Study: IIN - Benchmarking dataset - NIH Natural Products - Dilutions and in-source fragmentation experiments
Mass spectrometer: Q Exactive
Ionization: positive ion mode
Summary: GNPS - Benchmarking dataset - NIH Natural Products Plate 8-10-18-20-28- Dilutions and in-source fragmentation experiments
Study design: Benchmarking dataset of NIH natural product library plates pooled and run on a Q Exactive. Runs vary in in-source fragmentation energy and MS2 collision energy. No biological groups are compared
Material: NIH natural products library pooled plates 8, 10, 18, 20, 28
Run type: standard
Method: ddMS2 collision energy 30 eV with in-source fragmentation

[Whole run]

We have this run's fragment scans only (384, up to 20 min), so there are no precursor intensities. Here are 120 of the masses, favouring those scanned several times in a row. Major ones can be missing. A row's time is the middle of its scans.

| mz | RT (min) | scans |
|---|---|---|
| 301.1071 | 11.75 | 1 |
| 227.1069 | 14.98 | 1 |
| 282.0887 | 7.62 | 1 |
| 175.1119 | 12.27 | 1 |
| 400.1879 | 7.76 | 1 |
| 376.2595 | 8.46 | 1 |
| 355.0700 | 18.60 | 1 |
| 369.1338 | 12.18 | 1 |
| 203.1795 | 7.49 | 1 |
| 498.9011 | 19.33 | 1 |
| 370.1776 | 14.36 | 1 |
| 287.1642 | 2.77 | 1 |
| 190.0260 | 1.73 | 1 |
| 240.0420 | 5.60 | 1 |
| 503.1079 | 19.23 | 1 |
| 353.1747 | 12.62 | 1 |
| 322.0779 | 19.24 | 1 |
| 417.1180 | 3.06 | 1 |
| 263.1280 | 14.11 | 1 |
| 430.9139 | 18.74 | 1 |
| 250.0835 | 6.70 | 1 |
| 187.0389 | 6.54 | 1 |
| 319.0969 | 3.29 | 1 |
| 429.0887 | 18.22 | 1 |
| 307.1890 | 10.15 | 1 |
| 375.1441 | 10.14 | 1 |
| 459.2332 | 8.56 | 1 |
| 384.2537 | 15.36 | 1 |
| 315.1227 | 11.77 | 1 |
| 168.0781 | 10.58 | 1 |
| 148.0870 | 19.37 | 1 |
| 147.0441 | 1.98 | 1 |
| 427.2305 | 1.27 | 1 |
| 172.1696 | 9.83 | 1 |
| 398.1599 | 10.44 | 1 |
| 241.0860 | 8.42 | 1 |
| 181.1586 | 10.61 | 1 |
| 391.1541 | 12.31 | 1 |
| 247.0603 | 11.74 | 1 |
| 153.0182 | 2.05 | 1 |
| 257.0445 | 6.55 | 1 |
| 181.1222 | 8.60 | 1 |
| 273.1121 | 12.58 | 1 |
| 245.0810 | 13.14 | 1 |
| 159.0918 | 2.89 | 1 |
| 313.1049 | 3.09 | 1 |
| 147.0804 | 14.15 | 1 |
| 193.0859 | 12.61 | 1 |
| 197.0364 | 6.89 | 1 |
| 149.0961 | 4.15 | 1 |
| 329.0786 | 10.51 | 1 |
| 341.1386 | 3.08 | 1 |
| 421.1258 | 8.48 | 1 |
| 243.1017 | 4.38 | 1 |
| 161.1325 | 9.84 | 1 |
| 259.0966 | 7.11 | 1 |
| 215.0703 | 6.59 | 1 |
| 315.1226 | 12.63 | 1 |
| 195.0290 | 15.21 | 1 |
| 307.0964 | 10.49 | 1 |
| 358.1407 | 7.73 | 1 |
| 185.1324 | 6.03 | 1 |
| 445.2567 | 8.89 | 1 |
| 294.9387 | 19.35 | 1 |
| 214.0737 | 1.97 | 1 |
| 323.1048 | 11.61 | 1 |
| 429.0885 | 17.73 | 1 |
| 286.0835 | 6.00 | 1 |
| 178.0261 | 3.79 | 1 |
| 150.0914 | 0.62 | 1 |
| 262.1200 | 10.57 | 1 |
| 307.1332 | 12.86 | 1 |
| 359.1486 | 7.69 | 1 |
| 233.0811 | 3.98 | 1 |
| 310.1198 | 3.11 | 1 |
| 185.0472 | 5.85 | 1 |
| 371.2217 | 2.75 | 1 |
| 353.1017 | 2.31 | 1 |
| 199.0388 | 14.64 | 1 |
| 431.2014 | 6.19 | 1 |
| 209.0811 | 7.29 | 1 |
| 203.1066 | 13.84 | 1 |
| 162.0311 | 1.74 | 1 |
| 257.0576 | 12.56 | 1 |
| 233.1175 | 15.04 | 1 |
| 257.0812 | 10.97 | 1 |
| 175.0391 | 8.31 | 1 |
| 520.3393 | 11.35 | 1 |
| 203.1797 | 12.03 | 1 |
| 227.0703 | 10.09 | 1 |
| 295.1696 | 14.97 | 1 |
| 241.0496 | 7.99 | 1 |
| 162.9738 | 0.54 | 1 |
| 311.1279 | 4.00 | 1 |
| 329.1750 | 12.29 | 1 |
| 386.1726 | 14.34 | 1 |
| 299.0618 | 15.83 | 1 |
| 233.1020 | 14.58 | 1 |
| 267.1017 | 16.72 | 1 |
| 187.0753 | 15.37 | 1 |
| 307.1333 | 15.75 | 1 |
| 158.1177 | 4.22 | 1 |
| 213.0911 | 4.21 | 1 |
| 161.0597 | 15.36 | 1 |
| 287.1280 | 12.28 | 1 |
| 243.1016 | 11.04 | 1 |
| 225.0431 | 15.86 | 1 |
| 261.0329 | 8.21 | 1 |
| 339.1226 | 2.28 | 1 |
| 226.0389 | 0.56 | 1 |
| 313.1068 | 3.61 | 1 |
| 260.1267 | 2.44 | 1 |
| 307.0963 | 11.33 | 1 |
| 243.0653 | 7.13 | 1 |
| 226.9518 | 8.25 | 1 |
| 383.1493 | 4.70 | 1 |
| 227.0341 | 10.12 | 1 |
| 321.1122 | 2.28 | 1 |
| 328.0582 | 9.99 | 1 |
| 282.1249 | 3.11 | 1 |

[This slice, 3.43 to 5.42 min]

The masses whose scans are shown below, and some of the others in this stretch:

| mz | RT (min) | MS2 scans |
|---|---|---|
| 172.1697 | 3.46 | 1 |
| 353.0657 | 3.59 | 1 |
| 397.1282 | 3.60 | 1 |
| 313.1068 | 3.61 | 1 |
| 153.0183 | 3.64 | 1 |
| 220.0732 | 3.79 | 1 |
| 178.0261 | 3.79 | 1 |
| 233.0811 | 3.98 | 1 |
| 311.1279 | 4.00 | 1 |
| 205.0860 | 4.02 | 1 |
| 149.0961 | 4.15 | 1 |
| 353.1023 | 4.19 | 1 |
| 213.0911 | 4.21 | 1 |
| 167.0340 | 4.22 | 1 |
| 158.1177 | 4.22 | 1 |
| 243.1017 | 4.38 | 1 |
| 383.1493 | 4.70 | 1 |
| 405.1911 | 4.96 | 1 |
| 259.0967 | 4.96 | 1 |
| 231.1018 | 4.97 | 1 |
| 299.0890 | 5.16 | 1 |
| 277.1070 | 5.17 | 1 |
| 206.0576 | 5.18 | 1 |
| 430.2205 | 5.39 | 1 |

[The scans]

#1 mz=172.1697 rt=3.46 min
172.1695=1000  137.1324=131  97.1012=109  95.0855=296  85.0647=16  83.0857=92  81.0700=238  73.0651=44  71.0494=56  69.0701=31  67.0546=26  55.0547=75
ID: Ion formula C10H22NO+; adduct and structure open. (p = 1.00).
Peak assignments:
55.0547 = C4H7+
67.0546 = C5H7+
69.0701 = C5H9+
71.0494 = C4H7O+
73.0651 = C4H9O+ (loss of C6H13N)
81.0700 = C6H9+
83.0857 = C6H11+ (loss of C4H11NO)
85.0647 = C5H9O+ (loss of C5H13N)
95.0855 = C7H11+
97.1012 = C7H13+ (loss of C3H9NO)
137.1324 = C10H17+ (loss of H2O + NH3)
172.1695 = C10H22NO+ (precursor)

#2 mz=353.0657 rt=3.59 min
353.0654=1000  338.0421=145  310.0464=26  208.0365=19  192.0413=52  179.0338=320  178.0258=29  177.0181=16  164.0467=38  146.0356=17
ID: C19H12O7, seen as [M+H]+. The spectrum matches Daphnoretin, COc1cc2cc(Oc3ccc4ccc(=O)oc4c3)c(=O)oc2cc1O (MSI level 2).
Peak assignments:
164.0467 = C9H8O3+•
177.0181 = C9H5O4+
179.0338 = C9H7O4+
192.0413 = C10H8O4+•
338.0421 = C18H10O7+•
353.0654 = C19H13O7+ (precursor)

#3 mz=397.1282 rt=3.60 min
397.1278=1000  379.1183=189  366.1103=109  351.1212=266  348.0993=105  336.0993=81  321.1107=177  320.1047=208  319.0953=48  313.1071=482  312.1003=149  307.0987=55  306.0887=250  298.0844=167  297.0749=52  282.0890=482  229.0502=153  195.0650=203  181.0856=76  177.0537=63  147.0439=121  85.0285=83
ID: Putatively Podophyllotoxin (C22H22O8, [M+H-H2O]+): C1OC(=O)C2C(c3cc(OC)c(OC)c(OC)c3)c3cc4c(cc3C(O)C12)OCO4.
Peak assignments:
85.0285 = C4H5O2+
147.0439 = C9H7O2+
177.0537 = C10H9O3+
181.0856 = C10H13O3+
195.0650 = C10H11O4+
229.0502 = C13H9O4+
282.0890 = C17H14O4+•
297.0749 = C17H13O5+
298.0844 = C17H14O5+•
306.0887 = C19H14O4+•
313.1071 = C18H17O5+ (loss of C4H4O2)
320.1047 = C20H16O4+•
336.0993 = C20H16O5+•
348.0993 = C21H16O5+•
366.1103 = C21H18O6+•
379.1183 = C22H19O6+ (loss of H2O)
397.1278 = C22H21O7+ (precursor)

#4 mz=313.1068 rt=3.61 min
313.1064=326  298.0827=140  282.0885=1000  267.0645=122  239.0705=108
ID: Ion formula C18H17O5+; adduct and structure open. (p = 0.99).
Peak assignments:
239.0705 = C15H11O3+ (loss of C3H6O2)
267.0645 = C16H11O4+ (loss of C2H6O)
282.0885 = C17H14O4+•
298.0827 = C17H14O5+•
313.1064 = C18H17O5+ (precursor)

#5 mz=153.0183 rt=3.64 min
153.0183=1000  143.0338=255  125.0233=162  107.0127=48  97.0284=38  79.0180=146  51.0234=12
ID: Ion formula C7H5O4+; adduct and structure open. (p = 1.00).
Peak assignments:
51.0234 = C4H3+
79.0180 = C5H3O+ (loss of C2H2O3)
97.0284 = C5H5O2+ (loss of C2O2)
125.0233 = C6H5O3+ (loss of CO)
153.0183 = C7H5O4+ (precursor)

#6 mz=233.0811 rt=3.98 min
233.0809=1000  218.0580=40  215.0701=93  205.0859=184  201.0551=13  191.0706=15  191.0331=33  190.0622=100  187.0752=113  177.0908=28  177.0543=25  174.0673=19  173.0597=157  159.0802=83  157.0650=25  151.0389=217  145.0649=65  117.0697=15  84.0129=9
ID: Ion formula C13H13O4+; adduct and structure open. (p = 1.00).
Peak assignments:
117.0697 = C9H9+
145.0649 = C10H9O+ (loss of C3H4O3)
151.0389 = C8H7O3+ (loss of C5H6O)
157.0650 = C11H9O+ (loss of C2H4O3)
159.0802 = C11H11O+ (loss of C2H2O3)
173.0597 = C11H9O2+ (loss of C2H4O2)
177.0543 = C10H9O3+ (loss of C3H4O)
177.0908 = C11H13O2+ (loss of C2O2)
187.0752 = C12H11O2+ (loss of CH2O2)
190.0622 = C11H10O3+•
191.0331 = C10H7O4+ (loss of C3H6)
191.0706 = C11H11O3+ (loss of C2H2O)
201.0551 = C12H9O3+ (loss of CH4O)
205.0859 = C12H13O3+ (loss of CO)
215.0701 = C13H11O3+ (loss of H2O)
218.0580 = C12H10O4+•
233.0809 = C13H13O4+ (precursor)

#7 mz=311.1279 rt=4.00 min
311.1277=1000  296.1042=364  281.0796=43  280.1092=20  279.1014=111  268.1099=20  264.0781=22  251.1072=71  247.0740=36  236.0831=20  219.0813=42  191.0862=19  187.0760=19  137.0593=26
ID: Ion formula C19H19O4+; adduct and structure open. (p = 0.99).
Peak assignments:
137.0593 = C8H9O2+
187.0760 = C12H11O2+
191.0862 = C15H11+
219.0813 = C16H11O+ (loss of C3H8O3)
251.1072 = C17H15O2+ (loss of C2H4O2)
279.1014 = C18H15O3+ (loss of CH4O)
296.1042 = C18H16O4+•
311.1277 = C19H19O4+ (precursor)

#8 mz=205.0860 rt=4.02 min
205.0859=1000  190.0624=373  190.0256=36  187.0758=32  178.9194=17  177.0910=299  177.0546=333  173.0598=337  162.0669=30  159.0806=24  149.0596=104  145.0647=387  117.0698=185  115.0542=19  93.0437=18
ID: Ion formula C12H13O3+; adduct and structure open. (p = 0.99).
Peak assignments:
115.0542 = C9H7+ (loss of C3H6O3)
117.0698 = C9H9+ (loss of C3H4O3)
145.0647 = C10H9O+ (loss of C2H4O2)
149.0596 = C9H9O2+ (loss of C3H4O)
159.0806 = C11H11O+ (loss of CH2O2)
173.0598 = C11H9O2+ (loss of CH4O)
177.0546 = C10H9O3+ (loss of C2H4)
177.0910 = C11H13O2+ (loss of CO)
187.0758 = C12H11O2+ (loss of H2O)
190.0624 = C11H10O3+•
205.0859 = C12H13O3+ (precursor)

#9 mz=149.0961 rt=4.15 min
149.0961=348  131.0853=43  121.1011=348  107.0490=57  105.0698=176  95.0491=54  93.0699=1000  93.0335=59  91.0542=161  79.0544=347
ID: Likely formula C10H12O ([M+H]+, ion C10H13O+). (p = 0.70).
Chance of each structure for C10H12O [M+H]+:
Mesitaldehyde, Cc1cc(C)c(C=O)c(C)c1 0.11
Cuminaldehyde, CC(C)c1ccc(C=O)cc1 0.03
2,4,5-trimethylbenzaldehyde, Cc1cc(C)c(C=O)cc1C 0.03
none of these 0.83
Peak assignments:
79.0544 = C6H7+ (loss of C4H6O)
91.0542 = C7H7+ (loss of C3H6O)
93.0335 = C6H5O+ (loss of C4H8)
93.0699 = C7H9+ (loss of C3H4O)
95.0491 = C6H7O+ (loss of C4H6)
105.0698 = C8H9+ (loss of C2H4O)
107.0490 = C7H7O+ (loss of C3H6)
121.1011 = C9H13+ (loss of CO)
131.0853 = C10H11+ (loss of H2O)
149.0961 = C10H13O+ (precursor)

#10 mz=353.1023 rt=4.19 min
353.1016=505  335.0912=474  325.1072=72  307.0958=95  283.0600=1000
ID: Ion formula C20H17O6+; adduct and structure open. (p = 0.99).
Peak assignments:
283.0600 = C16H11O5+ (loss of C4H6O)
307.0958 = C19H15O4+ (loss of CH2O2)
325.1072 = C19H17O5+ (loss of CO)
335.0912 = C20H15O5+ (loss of H2O)
353.1016 = C20H17O6+ (precursor)

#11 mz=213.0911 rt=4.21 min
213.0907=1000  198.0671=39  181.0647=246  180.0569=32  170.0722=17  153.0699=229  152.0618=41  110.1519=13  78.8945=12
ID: Ion formula C14H13O2+; adduct and structure open. (p = 1.00).
Peak assignments:
152.0618 = C12H8+•
153.0699 = C12H9+ (loss of C2H4O2)
180.0569 = C13H8O+•
181.0647 = C13H9O+ (loss of CH4O)
198.0671 = C13H10O2+•
213.0907 = C14H13O2+ (precursor)

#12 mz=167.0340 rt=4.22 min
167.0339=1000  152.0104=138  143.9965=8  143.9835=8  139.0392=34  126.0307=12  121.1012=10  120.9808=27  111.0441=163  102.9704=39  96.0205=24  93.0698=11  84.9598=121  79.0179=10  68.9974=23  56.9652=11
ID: Tentative composition C8H7O4+. (p = 0.88).
Peak assignments:
68.9974 = C3HO2+ (loss of C5H6O2)
79.0179 = C5H3O+ (loss of C3H4O3)
96.0205 = C5H4O2+•
111.0441 = C6H7O2+ (loss of C2O2)
139.0392 = C7H7O3+ (loss of CO)
152.0104 = C7H4O4+•
167.0339 = C8H7O4+ (precursor)

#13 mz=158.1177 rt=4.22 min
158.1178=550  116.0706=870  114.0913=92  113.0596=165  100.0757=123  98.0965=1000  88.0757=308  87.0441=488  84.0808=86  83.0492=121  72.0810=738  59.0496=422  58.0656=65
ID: Ion formula C8H16NO2+; adduct and structure open. (p = 0.97).
Peak assignments:
58.0656 = C3H8N+
59.0496 = C3H7O+ (loss of C5H9NO)
72.0810 = C4H10N+ (loss of C4H6O2)
83.0492 = C5H7O+ (loss of C3H9NO)
84.0808 = C5H10N+ (loss of C3H6O2)
87.0441 = C4H7O2+ (loss of C4H9N)
88.0757 = C4H10NO+ (loss of C4H6O)
98.0965 = C6H12N+ (loss of C2H4O2)
100.0757 = C5H10NO+ (loss of C3H6O)
113.0596 = C6H9O2+ (loss of C2H7N)
114.0913 = C6H12NO+ (loss of C2H4O)
116.0706 = C5H10NO2+ (loss of C3H6)
158.1178 = C8H16NO2+ (precursor)

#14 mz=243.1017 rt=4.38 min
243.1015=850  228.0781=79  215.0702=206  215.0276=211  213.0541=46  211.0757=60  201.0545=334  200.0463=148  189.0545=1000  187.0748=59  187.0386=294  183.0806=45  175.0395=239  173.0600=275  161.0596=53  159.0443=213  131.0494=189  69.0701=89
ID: Ion formula C15H15O3+; adduct and structure open. (p = 1.00).
Peak assignments:
69.0701 = C5H9+
131.0494 = C9H7O+
159.0443 = C10H7O2+ (loss of C5H8O)
161.0596 = C10H9O2+ (loss of C5H6O)
173.0600 = C11H9O2+ (loss of C4H6O)
175.0395 = C10H7O3+ (loss of C5H8)
183.0806 = C13H11O+ (loss of C2H4O2)
187.0386 = C11H7O3+ (loss of C4H8)
187.0748 = C12H11O2+ (loss of C3H4O)
189.0545 = C11H9O3+ (loss of C4H6)
200.0463 = C12H8O3+•
201.0545 = C12H9O3+ (loss of C3H6)
211.0757 = C14H11O2+ (loss of CH4O)
213.0541 = C13H9O3+ (loss of C2H6)
215.0702 = C13H11O3+ (loss of C2H4)
243.1015 = C15H15O3+ (precursor)

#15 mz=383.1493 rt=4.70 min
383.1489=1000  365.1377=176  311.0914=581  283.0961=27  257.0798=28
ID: Tentative composition C22H23O6+. (p = 0.63).
Peak assignments:
257.0798 = C15H13O4+
283.0961 = C17H15O4+
311.0914 = C18H15O5+ (loss of C4H8O)
365.1377 = C22H21O5+ (loss of H2O)
383.1489 = C22H23O6+ (precursor)

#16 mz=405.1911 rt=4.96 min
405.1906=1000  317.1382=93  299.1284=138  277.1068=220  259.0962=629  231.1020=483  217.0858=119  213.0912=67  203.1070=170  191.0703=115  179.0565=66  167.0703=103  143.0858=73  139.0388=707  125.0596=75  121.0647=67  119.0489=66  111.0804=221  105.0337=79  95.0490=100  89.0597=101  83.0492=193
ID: Likely formula C22H28O7 ([M+H]+, ion C22H29O7+). (p = 0.93). Likely class: Furofurans.
Peak assignments:
83.0492 = C5H7O+
89.0597 = C4H9O2+
95.0490 = C6H7O+
105.0337 = C7H5O+
111.0804 = C7H11O+
119.0489 = C8H7O+
121.0647 = C8H9O+
125.0596 = C7H9O2+
139.0388 = C7H7O3+
143.0858 = C11H11+
167.0703 = C9H11O3+
191.0703 = C11H11O3+
203.1070 = C13H15O2+
213.0912 = C14H13O2+
217.0858 = C13H13O3+
231.1020 = C14H15O3+
259.0962 = C15H15O4+
277.1068 = C15H17O5+
299.1284 = C18H19O4+
317.1382 = C18H21O5+ (loss of C4H8O2)
405.1906 = C22H29O7+ (precursor)

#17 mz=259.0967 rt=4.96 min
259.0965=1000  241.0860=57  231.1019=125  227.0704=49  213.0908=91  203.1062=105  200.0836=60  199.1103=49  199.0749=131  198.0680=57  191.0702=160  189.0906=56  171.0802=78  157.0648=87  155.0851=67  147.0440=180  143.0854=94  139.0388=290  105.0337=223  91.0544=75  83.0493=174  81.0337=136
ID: Ion formula C15H15O4+; adduct and structure open. (p = 1.00).
Peak assignments:
81.0337 = C5H5O+
83.0493 = C5H7O+
91.0544 = C7H7+
105.0337 = C7H5O+
139.0388 = C7H7O3+
143.0854 = C11H11+
147.0440 = C9H7O2+
155.0851 = C12H11+
157.0648 = C11H9O+
171.0802 = C12H11O+ (loss of C3H4O3)
189.0906 = C12H13O2+ (loss of C3H2O2)
191.0702 = C11H11O3+ (loss of C4H4O)
198.0680 = C13H10O2+•
199.0749 = C13H11O2+ (loss of C2H4O2)
200.0836 = C13H12O2+•
203.1062 = C13H15O2+ (loss of C2O2)
213.0908 = C14H13O2+ (loss of CH2O2)
227.0704 = C14H11O3+ (loss of CH4O)
231.1019 = C14H15O3+ (loss of CO)
241.0860 = C15H13O3+ (loss of H2O)
259.0965 = C15H15O4+ (precursor)

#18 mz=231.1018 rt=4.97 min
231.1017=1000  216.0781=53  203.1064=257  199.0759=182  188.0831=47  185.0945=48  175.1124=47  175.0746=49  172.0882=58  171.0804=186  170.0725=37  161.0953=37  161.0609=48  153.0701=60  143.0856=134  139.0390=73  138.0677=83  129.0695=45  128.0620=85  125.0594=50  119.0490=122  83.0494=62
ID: Ion formula C14H15O3+; adduct and structure open. May be an in-source fragment. (p = 1.00).
Peak assignments:
83.0494 = C5H7O+
119.0490 = C8H7O+
125.0594 = C7H9O2+
128.0620 = C10H8+•
129.0695 = C10H9+
138.0677 = C8H10O2+•
139.0390 = C7H7O3+ (loss of C7H8)
143.0856 = C11H11+ (loss of C3H4O3)
153.0701 = C12H9+ (loss of C2H6O3)
161.0953 = C11H13O+ (loss of C3H2O2)
170.0725 = C12H10O+•
171.0804 = C12H11O+ (loss of C2H4O2)
172.0882 = C12H12O+•
175.0746 = C11H11O2+ (loss of C3H4O)
175.1124 = C12H15O+ (loss of C2O2)
188.0831 = C12H12O2+•
199.0759 = C13H11O2+ (loss of CH4O)
203.1064 = C13H15O2+ (loss of CO)
216.0781 = C13H12O3+•
231.1017 = C14H15O3+ (precursor)

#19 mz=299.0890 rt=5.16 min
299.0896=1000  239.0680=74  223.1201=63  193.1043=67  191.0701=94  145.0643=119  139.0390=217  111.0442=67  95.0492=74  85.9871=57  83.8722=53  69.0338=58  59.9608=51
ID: Tentative composition C15H16NaO5+. (p = 0.76).
Peak assignments:
69.0338 = C4H5O+
95.0492 = C6H7O+
111.0442 = C6H7O2+
139.0390 = C7H7O3+
145.0643 = C10H9O+
191.0701 = C11H11O3+
239.0680 = C13H12NaO3+ (loss of C2H4O2)
299.0896 = C15H16NaO5+ (precursor)

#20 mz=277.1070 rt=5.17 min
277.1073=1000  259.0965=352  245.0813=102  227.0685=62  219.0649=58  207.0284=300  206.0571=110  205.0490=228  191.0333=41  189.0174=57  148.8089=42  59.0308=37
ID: Likely formula C15H16O5 ([M+H]+, ion C15H17O5+). (p = 0.95).
Peak assignments:
191.0333 = C10H7O4+ (loss of C5H10O)
205.0490 = C11H9O4+ (loss of C4H8O)
206.0571 = C11H10O4+•
207.0284 = C10H7O5+ (loss of C5H10)
219.0649 = C12H11O4+ (loss of C3H6O)
245.0813 = C14H13O4+ (loss of CH4O)
259.0965 = C15H15O4+ (loss of H2O)
277.1073 = C15H17O5+ (precursor)

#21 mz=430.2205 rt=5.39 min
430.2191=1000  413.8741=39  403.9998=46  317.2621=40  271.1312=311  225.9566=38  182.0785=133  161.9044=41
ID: Tentative composition C22H33NNaO6+. (p = 0.85).
Peak assignments:
182.0785 = C7H13NNaO3+
271.1312 = C15H20NaO3+
430.2191 = C22H33NNaO6+ (precursor)

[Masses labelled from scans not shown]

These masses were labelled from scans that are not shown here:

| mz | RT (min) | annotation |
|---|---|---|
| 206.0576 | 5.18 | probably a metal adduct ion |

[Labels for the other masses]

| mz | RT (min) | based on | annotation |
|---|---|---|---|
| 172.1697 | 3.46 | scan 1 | C10H22NO+ |
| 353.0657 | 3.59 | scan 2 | putatively Daphnoretin, C19H12O7 [M+H]+ |
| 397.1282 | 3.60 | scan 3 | putatively Podophyllotoxin, C22H22O8 [M+H-H2O]+ |
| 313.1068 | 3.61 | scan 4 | C18H17O5+ |
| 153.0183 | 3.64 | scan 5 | C7H5O4+ |
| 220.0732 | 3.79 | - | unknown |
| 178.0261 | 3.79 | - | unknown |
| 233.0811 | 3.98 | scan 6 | C13H13O4+ |
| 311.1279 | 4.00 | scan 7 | C19H19O4+ |
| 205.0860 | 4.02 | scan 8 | C12H13O3+ |
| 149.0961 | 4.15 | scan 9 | probably C10H12O [M+H]+ |
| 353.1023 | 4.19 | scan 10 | C20H17O6+ |
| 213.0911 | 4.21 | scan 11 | C14H13O2+ |
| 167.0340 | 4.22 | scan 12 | tentatively C8H7O4+ |
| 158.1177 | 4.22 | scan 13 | C8H16NO2+ |
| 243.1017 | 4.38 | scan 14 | C15H15O3+ |
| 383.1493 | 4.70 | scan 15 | tentatively C22H23O6+ |
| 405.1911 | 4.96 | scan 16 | probably C22H28O7 [M+H]+ |
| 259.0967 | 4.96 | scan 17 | C15H15O4+ |
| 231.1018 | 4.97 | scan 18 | C14H15O3+ |
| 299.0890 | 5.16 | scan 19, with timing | probably [M+Na]+ of the molecule that gives 277.1070 (C15H16O5) |
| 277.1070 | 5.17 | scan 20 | probably C15H16O5 [M+H]+ |
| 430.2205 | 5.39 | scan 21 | tentatively C22H33NNaO6+ |

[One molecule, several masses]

- At 5.17 min, 2 masses probably come from one molecule, C15H16O5: 277.1070 [M+H]+ and 299.0890 [M+Na]+.